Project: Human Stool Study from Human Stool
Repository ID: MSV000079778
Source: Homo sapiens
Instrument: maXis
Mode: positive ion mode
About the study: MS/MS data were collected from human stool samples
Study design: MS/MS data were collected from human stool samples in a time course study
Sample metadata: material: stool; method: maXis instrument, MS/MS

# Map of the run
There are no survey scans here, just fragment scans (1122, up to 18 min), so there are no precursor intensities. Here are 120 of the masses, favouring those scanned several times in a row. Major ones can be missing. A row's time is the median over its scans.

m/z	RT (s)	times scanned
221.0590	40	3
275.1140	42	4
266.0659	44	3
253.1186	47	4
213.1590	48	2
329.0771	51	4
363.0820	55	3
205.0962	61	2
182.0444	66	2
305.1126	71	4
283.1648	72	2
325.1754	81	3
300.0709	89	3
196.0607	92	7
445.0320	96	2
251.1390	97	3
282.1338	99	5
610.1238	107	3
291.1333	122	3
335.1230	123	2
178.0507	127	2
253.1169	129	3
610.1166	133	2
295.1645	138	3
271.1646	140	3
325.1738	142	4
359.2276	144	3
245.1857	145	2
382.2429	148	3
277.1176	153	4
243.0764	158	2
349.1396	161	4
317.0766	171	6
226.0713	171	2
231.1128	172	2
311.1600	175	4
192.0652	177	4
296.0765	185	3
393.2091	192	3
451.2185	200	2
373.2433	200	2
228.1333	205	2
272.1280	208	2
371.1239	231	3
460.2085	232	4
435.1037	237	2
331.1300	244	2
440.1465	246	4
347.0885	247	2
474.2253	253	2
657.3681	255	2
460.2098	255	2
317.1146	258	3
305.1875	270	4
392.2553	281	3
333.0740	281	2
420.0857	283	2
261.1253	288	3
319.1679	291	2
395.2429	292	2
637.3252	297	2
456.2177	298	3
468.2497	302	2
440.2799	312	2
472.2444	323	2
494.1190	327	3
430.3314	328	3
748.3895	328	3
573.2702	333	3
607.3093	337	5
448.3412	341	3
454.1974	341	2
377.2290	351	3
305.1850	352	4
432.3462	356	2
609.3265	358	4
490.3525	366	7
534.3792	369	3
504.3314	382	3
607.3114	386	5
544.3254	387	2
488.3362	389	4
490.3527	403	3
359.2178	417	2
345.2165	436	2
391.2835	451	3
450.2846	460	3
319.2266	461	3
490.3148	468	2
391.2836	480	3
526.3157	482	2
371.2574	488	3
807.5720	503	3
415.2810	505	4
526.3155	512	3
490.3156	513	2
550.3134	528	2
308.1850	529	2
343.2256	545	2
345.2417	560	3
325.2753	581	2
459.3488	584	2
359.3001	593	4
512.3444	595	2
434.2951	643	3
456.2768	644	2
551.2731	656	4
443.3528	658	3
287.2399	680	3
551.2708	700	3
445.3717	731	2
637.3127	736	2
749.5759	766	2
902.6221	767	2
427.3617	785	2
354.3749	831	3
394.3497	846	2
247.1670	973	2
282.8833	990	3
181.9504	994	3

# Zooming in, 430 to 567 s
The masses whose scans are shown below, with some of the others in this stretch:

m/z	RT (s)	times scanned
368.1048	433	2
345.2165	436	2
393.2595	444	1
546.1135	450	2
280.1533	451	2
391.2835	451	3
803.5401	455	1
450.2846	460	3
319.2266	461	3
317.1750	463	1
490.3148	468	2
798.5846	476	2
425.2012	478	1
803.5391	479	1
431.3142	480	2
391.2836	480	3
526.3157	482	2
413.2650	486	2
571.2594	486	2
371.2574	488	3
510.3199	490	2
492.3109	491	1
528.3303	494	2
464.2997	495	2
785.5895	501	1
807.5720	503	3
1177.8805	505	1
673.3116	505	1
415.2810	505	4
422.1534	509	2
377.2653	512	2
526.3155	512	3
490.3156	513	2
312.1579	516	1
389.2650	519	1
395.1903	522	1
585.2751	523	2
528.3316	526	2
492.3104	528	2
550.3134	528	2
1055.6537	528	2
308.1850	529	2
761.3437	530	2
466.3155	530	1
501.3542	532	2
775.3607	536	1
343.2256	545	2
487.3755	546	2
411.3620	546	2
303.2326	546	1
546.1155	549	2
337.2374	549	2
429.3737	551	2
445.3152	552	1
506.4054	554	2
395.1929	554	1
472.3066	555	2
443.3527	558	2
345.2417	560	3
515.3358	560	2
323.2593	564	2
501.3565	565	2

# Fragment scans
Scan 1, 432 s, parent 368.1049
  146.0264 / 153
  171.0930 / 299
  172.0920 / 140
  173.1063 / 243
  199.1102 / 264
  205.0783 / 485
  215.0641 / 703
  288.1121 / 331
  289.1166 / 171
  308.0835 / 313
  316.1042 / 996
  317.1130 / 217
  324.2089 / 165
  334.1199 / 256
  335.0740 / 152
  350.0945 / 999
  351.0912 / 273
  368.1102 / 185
Ranked ion formulas (unconfirmed): C19H18N3O3S+, score 0.78. If right, neutral C19H17N3O3S, [M+H]+. Assuming C19H18N3O3S+: fragment formulas: 350.0945 C19H16N3O2S+, 334.1199 C19H16N3O3+, 316.1042 C19H14N3O2+, 308.0835 C17H14N3OS+, 288.1121 C18H14N3O+, 215.0641 C12H11N2S+, 205.0783 C11H13N2S+, 199.1102 C14H15O+, 173.1063 C11H13N2+, 146.0264 C5H8NO2S+. Precursor loses H2O to 350.0945, C2H4O2 to 308.0835.

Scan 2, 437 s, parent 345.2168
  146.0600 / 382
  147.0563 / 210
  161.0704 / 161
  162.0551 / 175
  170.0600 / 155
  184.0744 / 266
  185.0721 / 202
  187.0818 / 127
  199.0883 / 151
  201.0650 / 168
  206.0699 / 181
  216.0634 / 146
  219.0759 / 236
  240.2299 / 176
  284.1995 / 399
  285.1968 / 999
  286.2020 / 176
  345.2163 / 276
C20H29N2O3+; most likely C20H28N2O3 as [M+H]+. No structure assigned. A better scan would help confirm this.
Assigned peaks:
  146.0600 = C9H8NO+
  161.0704 = C9H9N2O+
  162.0551 = C9H8NO2+
  170.0600 = C11H8NO+
  201.0650 = C11H9N2O2+
  216.0634 = C12H10NO3+
  219.0759 = C11H11N2O3+
  284.1995 = C19H26NO+ (CH3NO2 lost)
  285.1968 = C18H25N2O+ (C2H4O2 lost)
  345.2163 = precursor

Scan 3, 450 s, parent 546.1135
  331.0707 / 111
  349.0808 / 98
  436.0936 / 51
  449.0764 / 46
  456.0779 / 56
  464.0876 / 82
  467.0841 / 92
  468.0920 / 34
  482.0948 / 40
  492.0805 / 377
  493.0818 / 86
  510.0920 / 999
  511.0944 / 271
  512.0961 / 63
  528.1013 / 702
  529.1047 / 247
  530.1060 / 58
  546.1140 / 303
C27H20N3O10+; most likely C27H19N3O10 as [M+H]+. No structure assigned.
Assigned peaks:
  331.0707 = C19H11N2O4+
  349.0808 = C19H13N2O5+
  464.0876 = C26H14N3O6+
  467.0841 = C26H15N2O7+ (CH5NO3 lost)
  482.0948 = C26H16N3O7+ (CH2O2 + H2O lost)
  492.0805 = C27H14N3O7+ (3 H2O lost)
  510.0920 = C27H16N3O8+ (2 H2O lost)
  528.1013 = C27H18N3O9+ (H2O lost)
  546.1140 = precursor
Candidates for C27H19N3O10 [M+H]+, with the chance of each:
  O=C(O)c1cc(N=C2C=C(Nc3ccc(O)c(C(=O)O)c3)C(=Nc3ccc(O)c(C(=O)O)c3)C=C2O)ccc1O (0.10)
  something else (0.90)

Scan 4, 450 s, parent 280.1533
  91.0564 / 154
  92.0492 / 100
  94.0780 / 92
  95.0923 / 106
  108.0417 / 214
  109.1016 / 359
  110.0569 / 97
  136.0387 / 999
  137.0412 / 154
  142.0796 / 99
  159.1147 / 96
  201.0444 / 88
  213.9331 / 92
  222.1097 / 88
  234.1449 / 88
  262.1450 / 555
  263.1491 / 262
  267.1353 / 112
The ion is C15H22NO4+.
Assigned peaks:
  92.0492 = C6H6N+
  109.1016 = C8H13+
  136.0387 = C7H6NO2+
  262.1450 = C15H20NO3+ (H2O lost)

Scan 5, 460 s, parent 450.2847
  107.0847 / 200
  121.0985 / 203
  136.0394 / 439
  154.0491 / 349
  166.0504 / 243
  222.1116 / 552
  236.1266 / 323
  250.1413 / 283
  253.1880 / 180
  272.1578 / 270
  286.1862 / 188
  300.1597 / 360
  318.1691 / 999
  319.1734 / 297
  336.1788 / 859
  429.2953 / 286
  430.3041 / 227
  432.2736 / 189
Tentative composition C25H40NO6+.
Assigned peaks:
  107.0847 = C8H11+
  136.0394 = C7H6NO2+
  154.0491 = C7H8NO3+
  166.0504 = C8H8NO3+
  222.1116 = C12H16NO3+
  236.1266 = C13H18NO3+
  250.1413 = C14H20NO3+
  318.1691 = C18H24NO4+
  336.1788 = C18H26NO5+
  432.2736 = C25H38NO5+ (H2O lost)

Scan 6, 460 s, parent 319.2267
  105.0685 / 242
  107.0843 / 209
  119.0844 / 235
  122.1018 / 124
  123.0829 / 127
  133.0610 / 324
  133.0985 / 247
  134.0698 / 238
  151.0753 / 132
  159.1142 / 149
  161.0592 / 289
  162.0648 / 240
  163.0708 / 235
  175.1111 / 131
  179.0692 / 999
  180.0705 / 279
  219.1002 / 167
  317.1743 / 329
The ion is C20H31O3+. Much of the strong signal is not assigned to this ion.

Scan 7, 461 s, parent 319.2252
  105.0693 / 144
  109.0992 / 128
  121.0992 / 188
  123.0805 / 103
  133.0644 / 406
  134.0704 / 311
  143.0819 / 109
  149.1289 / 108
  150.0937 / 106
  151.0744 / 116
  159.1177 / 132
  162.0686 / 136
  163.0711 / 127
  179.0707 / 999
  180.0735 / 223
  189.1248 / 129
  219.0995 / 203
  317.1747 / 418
The ion is C20H31O3+.
Assigned peaks:
  105.0693 = C8H9+
  123.0805 = C8H11O+
  133.0644 = C9H9O+
  151.0744 = C9H11O2+
  159.1177 = C12H15+
  179.0707 = C10H11O3+
  219.0995 = C13H15O3+

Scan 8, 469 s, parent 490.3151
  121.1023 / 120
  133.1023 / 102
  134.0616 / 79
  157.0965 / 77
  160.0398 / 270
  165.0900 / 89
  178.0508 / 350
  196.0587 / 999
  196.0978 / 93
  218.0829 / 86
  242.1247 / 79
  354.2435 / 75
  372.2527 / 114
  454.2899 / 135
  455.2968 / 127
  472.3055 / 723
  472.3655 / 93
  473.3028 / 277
Precursor loses H2O to 472.3055.

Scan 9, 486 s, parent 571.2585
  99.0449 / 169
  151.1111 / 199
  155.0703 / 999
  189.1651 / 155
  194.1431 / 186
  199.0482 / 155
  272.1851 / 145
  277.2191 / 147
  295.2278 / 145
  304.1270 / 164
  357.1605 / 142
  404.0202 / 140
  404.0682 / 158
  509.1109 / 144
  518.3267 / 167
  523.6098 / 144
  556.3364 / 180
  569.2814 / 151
Low-mass fragments fit 99.0449 C5H7O2+.

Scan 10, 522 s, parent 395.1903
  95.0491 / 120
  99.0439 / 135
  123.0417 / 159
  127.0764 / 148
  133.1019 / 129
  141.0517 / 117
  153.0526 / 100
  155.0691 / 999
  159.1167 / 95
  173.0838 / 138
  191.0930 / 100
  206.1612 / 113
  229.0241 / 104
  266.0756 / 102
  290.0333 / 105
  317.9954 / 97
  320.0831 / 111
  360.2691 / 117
Low-mass fragments fit 159.1167 C12H15+, 133.1019 C10H13+.

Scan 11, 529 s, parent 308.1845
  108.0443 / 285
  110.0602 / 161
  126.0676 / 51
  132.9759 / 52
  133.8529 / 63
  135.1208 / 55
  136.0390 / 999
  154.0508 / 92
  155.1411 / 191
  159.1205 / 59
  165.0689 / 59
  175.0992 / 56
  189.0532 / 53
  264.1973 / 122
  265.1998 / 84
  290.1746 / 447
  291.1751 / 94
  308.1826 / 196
C17H26NO4+; most likely C17H25NO4 as [M+H]+. No structure assigned.
Assigned peaks:
  108.0443 = C6H6NO+
  110.0602 = C6H8NO+
  136.0390 = C7H6NO2+
  165.0689 = C13H9+
  264.1973 = C16H26NO2+ (CO2 lost)
  290.1746 = C17H24NO3+ (H2O lost)
  308.1826 = precursor
Candidates for C17H25NO4 [M+H]+, with the chance of each:
  5-(decanoylamino)-2-hydroxybenzoic acid, CCCCCCCCCC(=O)Nc1ccc(O)c(C(=O)O)c1 (0.10)
  4-(decanoylamino)-2-hydroxybenzoic acid, CCCCCCCCCC(=O)Nc1ccc(C(=O)O)c(O)c1 (0.05)
  something else (0.85)

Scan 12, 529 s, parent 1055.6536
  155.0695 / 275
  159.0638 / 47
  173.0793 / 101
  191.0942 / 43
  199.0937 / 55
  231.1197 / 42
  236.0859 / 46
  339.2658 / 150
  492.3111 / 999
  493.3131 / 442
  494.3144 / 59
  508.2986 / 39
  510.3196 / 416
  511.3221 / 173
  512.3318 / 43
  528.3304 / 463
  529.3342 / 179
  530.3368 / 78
The ion is C62H91N2O12+.
Assigned peaks:
  155.0695 = C8H11O3+
  159.0638 = C7H11O4+
  173.0793 = C8H13O4+
  510.3196 = C31H44NO5+

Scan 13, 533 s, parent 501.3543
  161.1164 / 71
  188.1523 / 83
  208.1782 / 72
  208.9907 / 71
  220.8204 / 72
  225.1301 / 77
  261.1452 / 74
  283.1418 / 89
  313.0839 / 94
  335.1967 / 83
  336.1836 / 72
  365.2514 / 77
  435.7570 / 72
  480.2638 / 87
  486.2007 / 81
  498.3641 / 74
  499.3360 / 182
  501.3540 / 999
Tentative composition C31H49O5+. A better scan would help confirm this.

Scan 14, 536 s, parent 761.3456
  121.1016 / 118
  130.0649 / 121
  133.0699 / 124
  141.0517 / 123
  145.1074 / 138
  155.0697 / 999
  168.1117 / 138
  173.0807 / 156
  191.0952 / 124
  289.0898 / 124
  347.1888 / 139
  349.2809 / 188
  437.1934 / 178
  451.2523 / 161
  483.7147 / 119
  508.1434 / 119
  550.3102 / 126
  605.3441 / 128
Low-mass fragments fit 130.0649 C9H8N+, 121.1016 C9H13+.

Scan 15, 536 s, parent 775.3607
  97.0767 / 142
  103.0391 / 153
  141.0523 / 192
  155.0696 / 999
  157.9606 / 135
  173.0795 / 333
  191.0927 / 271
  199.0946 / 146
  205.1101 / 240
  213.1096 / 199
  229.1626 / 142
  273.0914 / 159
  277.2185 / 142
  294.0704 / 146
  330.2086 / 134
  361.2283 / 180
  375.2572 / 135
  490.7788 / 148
Low-mass fragments fit 103.0391 C4H7O3+, 97.0767 C5H9N2+.

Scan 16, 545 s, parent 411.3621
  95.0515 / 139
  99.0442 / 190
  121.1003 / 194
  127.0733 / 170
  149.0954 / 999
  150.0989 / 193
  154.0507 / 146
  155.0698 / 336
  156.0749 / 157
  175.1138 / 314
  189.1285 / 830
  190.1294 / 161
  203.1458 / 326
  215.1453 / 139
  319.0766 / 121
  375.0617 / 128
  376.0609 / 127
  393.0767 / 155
Tentative composition C29H47O+. A better scan would help confirm this. Much of the strong signal is not assigned to this ion.

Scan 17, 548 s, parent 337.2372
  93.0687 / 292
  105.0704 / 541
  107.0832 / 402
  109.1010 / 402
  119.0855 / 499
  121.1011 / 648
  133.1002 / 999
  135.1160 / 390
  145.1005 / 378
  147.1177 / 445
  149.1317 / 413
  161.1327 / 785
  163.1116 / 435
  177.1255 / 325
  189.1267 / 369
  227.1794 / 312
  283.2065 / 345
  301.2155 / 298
The ion is C20H33O4+.
Assigned peaks:
  93.0687 = C7H9+
  105.0704 = C8H9+
  109.1010 = C8H13+
  119.0855 = C9H11+
  121.1011 = C9H13+
  133.1002 = C10H13+
  135.1160 = C10H15+
  145.1005 = C11H13+
  147.1177 = C11H15+
  149.1317 = C11H17+
  161.1327 = C12H17+
  163.1116 = C11H15O+
  177.1255 = C12H17O+
  189.1267 = C13H17O+
  227.1794 = C17H23+
  283.2065 = C20H27O+ (3 H2O lost)
  301.2155 = C20H29O2+ (2 H2O lost)

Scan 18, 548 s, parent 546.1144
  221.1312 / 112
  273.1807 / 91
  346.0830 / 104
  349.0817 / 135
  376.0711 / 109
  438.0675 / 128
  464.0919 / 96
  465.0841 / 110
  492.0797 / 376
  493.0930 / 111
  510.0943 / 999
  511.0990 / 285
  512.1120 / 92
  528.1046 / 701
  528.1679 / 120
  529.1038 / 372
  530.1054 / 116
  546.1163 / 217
Tentative composition C27H20N3O10+.
Assigned peaks:
  464.0919 = C24H18NO9+ (C3H2N2O lost)
  492.0797 = C27H14N3O7+ (3 H2O lost)
  510.0943 = C27H16N3O8+ (2 H2O lost)
  528.1046 = C27H18N3O9+ (H2O lost)
  546.1163 = precursor
Candidates for C27H19N3O10 [M+H]+, with the chance of each:
  O=C(O)c1cc(N=C2C=C(Nc3ccc(O)c(C(=O)O)c3)C(=Nc3ccc(O)c(C(=O)O)c3)C=C2O)ccc1O (0.19)
  something else (0.81)

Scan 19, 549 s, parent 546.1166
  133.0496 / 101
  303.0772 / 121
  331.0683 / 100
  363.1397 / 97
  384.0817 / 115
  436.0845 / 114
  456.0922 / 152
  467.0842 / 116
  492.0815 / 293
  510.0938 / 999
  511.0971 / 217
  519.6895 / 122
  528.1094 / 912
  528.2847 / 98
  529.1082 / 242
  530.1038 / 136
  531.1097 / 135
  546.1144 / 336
Tentative composition C27H20N3O10+. This spectrum alone may not be enough to confirm it.
Assigned peaks:
  133.0496 = C5H9O4+
  331.0683 = C19H11N2O4+
  363.1397 = C26H19O2+
  384.0817 = C18H14N3O7+
  467.0842 = C26H15N2O7+ (CH5NO3 lost)
  492.0815 = C27H14N3O7+ (3 H2O lost)
  510.0938 = C27H16N3O8+ (2 H2O lost)
  546.1144 = precursor

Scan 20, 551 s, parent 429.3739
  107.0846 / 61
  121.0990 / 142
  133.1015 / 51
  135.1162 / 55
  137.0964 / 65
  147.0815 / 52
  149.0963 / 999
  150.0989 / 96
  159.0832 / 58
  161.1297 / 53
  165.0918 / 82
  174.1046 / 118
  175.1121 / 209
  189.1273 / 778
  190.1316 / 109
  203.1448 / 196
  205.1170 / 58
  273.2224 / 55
Tentative composition C29H49O2+. A better scan would help confirm this.
Assigned peaks:
  107.0846 = C8H11+
  133.1015 = C10H13+
  135.1162 = C10H15+
  137.0964 = C9H13O+
  149.0963 = C10H13O+
  165.0918 = C10H13O2+
  175.1121 = C12H15O+
  189.1273 = C13H17O+
  273.2224 = C19H29O+

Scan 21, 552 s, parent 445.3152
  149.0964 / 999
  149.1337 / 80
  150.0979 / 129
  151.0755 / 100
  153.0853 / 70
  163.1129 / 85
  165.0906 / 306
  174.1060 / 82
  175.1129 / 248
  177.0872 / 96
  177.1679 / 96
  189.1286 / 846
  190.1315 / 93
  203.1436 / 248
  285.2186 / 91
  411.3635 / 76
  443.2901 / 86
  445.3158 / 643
Unassigned.

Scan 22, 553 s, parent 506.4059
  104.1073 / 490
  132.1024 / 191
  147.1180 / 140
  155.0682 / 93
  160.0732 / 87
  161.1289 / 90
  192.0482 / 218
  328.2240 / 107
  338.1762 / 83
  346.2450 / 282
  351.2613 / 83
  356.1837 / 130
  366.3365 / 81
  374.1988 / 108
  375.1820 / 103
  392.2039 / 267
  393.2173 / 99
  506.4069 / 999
Low-mass fragments fit 132.1024 C6H14NO2+, 104.1073 C5H14NO+. Commonly read as 104.1073 (choline), though other structures fit.

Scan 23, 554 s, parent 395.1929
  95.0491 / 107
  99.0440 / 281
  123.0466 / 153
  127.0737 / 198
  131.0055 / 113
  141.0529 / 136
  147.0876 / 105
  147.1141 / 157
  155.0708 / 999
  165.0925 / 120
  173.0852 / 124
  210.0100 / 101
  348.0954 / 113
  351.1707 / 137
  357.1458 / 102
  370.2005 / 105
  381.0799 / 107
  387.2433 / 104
Unknown.

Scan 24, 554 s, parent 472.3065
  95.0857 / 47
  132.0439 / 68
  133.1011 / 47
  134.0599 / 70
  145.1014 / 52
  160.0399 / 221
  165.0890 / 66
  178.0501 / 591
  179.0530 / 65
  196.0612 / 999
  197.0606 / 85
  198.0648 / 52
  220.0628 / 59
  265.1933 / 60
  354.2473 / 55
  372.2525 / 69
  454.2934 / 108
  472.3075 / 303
Precursor loses H2O to 454.2934. Low-mass fragments fit 145.1014 C11H13+.

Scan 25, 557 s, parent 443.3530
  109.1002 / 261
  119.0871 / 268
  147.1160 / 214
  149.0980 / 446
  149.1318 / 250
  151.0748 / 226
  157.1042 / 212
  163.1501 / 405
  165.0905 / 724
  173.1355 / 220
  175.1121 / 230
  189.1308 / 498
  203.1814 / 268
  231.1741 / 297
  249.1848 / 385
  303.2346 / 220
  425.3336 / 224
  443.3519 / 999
Tentative composition C29H47O3+. A better scan would help confirm this.

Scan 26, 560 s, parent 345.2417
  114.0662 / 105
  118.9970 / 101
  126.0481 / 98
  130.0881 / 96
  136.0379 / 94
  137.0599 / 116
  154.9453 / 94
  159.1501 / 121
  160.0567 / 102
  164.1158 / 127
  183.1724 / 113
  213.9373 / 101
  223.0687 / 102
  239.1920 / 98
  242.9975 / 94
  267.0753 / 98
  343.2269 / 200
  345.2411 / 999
Tentative composition C20H34NaO3+. This ion alone may not settle the call.

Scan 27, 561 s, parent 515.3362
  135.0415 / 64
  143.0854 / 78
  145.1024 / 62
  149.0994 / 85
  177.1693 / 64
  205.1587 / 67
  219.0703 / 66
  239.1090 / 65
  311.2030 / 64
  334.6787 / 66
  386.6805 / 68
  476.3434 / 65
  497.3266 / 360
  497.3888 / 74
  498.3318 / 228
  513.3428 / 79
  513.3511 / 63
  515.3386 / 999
Precursor loses H2O to 497.3266. Low-mass fragments fit 143.0854 C11H11+.

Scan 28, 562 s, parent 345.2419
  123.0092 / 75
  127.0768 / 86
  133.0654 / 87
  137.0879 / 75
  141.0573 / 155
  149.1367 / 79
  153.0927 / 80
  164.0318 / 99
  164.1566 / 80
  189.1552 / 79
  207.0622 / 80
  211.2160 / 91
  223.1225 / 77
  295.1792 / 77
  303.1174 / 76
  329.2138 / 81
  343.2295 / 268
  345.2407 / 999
Tentative composition C20H34NaO3+. This ion alone may not settle the call.

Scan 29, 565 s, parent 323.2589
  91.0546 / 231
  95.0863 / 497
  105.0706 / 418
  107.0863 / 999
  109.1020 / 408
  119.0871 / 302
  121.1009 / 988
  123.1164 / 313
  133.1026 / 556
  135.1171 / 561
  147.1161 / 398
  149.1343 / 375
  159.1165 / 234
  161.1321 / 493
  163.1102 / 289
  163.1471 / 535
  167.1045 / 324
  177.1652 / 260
The ion is C20H35O3+.
Assigned peaks:
  91.0546 = C7H7+
  95.0863 = C7H11+
  105.0706 = C8H9+
  107.0863 = C8H11+
  109.1020 = C8H13+
  121.1009 = C9H13+
  123.1164 = C9H15+
  135.1171 = C10H15+
  147.1161 = C11H15+
  159.1165 = C12H15+
  161.1321 = C12H17+
  163.1102 = C11H15O+
  163.1471 = C12H19+

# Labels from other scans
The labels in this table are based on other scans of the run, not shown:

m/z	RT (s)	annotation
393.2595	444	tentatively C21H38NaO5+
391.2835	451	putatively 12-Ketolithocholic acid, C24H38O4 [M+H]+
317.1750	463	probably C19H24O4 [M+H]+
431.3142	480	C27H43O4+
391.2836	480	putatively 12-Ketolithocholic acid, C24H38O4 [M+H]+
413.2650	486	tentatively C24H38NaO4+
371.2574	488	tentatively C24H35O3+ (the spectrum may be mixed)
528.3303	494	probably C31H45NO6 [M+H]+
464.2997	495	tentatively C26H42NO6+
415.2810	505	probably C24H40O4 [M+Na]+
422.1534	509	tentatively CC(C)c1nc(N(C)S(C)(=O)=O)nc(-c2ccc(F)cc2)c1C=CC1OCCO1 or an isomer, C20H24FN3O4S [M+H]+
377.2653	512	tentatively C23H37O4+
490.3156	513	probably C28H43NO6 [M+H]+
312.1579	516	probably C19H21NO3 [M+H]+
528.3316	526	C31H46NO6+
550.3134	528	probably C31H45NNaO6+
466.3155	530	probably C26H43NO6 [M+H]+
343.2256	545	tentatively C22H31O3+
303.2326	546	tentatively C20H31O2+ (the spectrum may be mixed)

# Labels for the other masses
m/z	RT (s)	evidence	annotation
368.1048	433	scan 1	no label
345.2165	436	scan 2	probably C20H28N2O3 [M+H]+
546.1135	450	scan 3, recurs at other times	probably C27H19N3O10 [M+H]+ (perhaps background, or a peak's tail)
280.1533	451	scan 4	C15H22NO4+
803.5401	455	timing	probably [2M+Na]+ of the molecule that gives 391.2835 (putatively 12-Ketolithocholic acid)
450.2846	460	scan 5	tentatively C25H40NO6+
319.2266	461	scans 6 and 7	probably C20H31O3+ (the spectrum may be mixed)
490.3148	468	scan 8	no label
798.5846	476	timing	probably [2M+NH4]+ of the molecule that gives 391.2836 (putatively 12-Ketolithocholic acid)
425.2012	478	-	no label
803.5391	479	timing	probably [2M+Na]+ of the molecule that gives 391.2836 (putatively 12-Ketolithocholic acid)
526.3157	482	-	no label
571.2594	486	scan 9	no label
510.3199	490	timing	probably [M+H-H2O]+ of the molecule that gives 528.3303 (C31H45NO6)
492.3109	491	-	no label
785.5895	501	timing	probably [2M+H]+ of the molecule that gives 415.2810 (C24H40O4)
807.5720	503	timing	probably [2M+Na]+ of the molecule that gives 415.2810 (C24H40O4)
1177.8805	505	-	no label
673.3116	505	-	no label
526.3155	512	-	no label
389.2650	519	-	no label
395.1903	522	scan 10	no label
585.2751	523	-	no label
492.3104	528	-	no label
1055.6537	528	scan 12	C62H91N2O12+
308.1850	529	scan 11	probably C17H25NO4 [M+H]+
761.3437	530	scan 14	no label
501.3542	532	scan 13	tentatively C31H49O5+
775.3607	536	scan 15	no label
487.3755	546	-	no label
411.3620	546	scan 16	tentatively C29H47O+ (the spectrum may be mixed)
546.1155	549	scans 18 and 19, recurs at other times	tentatively C27H20N3O10+ (perhaps background, or a peak's tail)
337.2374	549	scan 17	C20H33O4+
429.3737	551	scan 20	tentatively C29H49O2+
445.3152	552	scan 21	no label
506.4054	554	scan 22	no label
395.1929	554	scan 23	no label
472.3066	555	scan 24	no label
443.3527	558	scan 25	tentatively C29H47O3+
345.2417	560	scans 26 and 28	tentatively C20H34NaO3+
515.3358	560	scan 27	no label
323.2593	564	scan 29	C20H35O3+
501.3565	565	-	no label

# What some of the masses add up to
- At 451 s, 2 masses probably come from one molecule, putatively 12-Ketolithocholic acid (C24H38O4): 391.2835 [M+H]+ and 803.5401 [2M+Na]+.
- At 480 s, 3 masses probably come from one molecule, putatively 12-Ketolithocholic acid (C24H38O4): 391.2836 [M+H]+, 803.5391 [2M+Na]+ and 798.5846 [2M+NH4]+.
- At 494 s, 2 masses probably come from one molecule, C31H45NO6: 528.3303 [M+H]+ and 510.3199 [M+H-H2O]+.
- At 505 s, 3 masses probably come from one molecule, C24H40O4: 415.2810 [M+Na]+, 785.5895 [2M+H]+ and 807.5720 [2M+Na]+.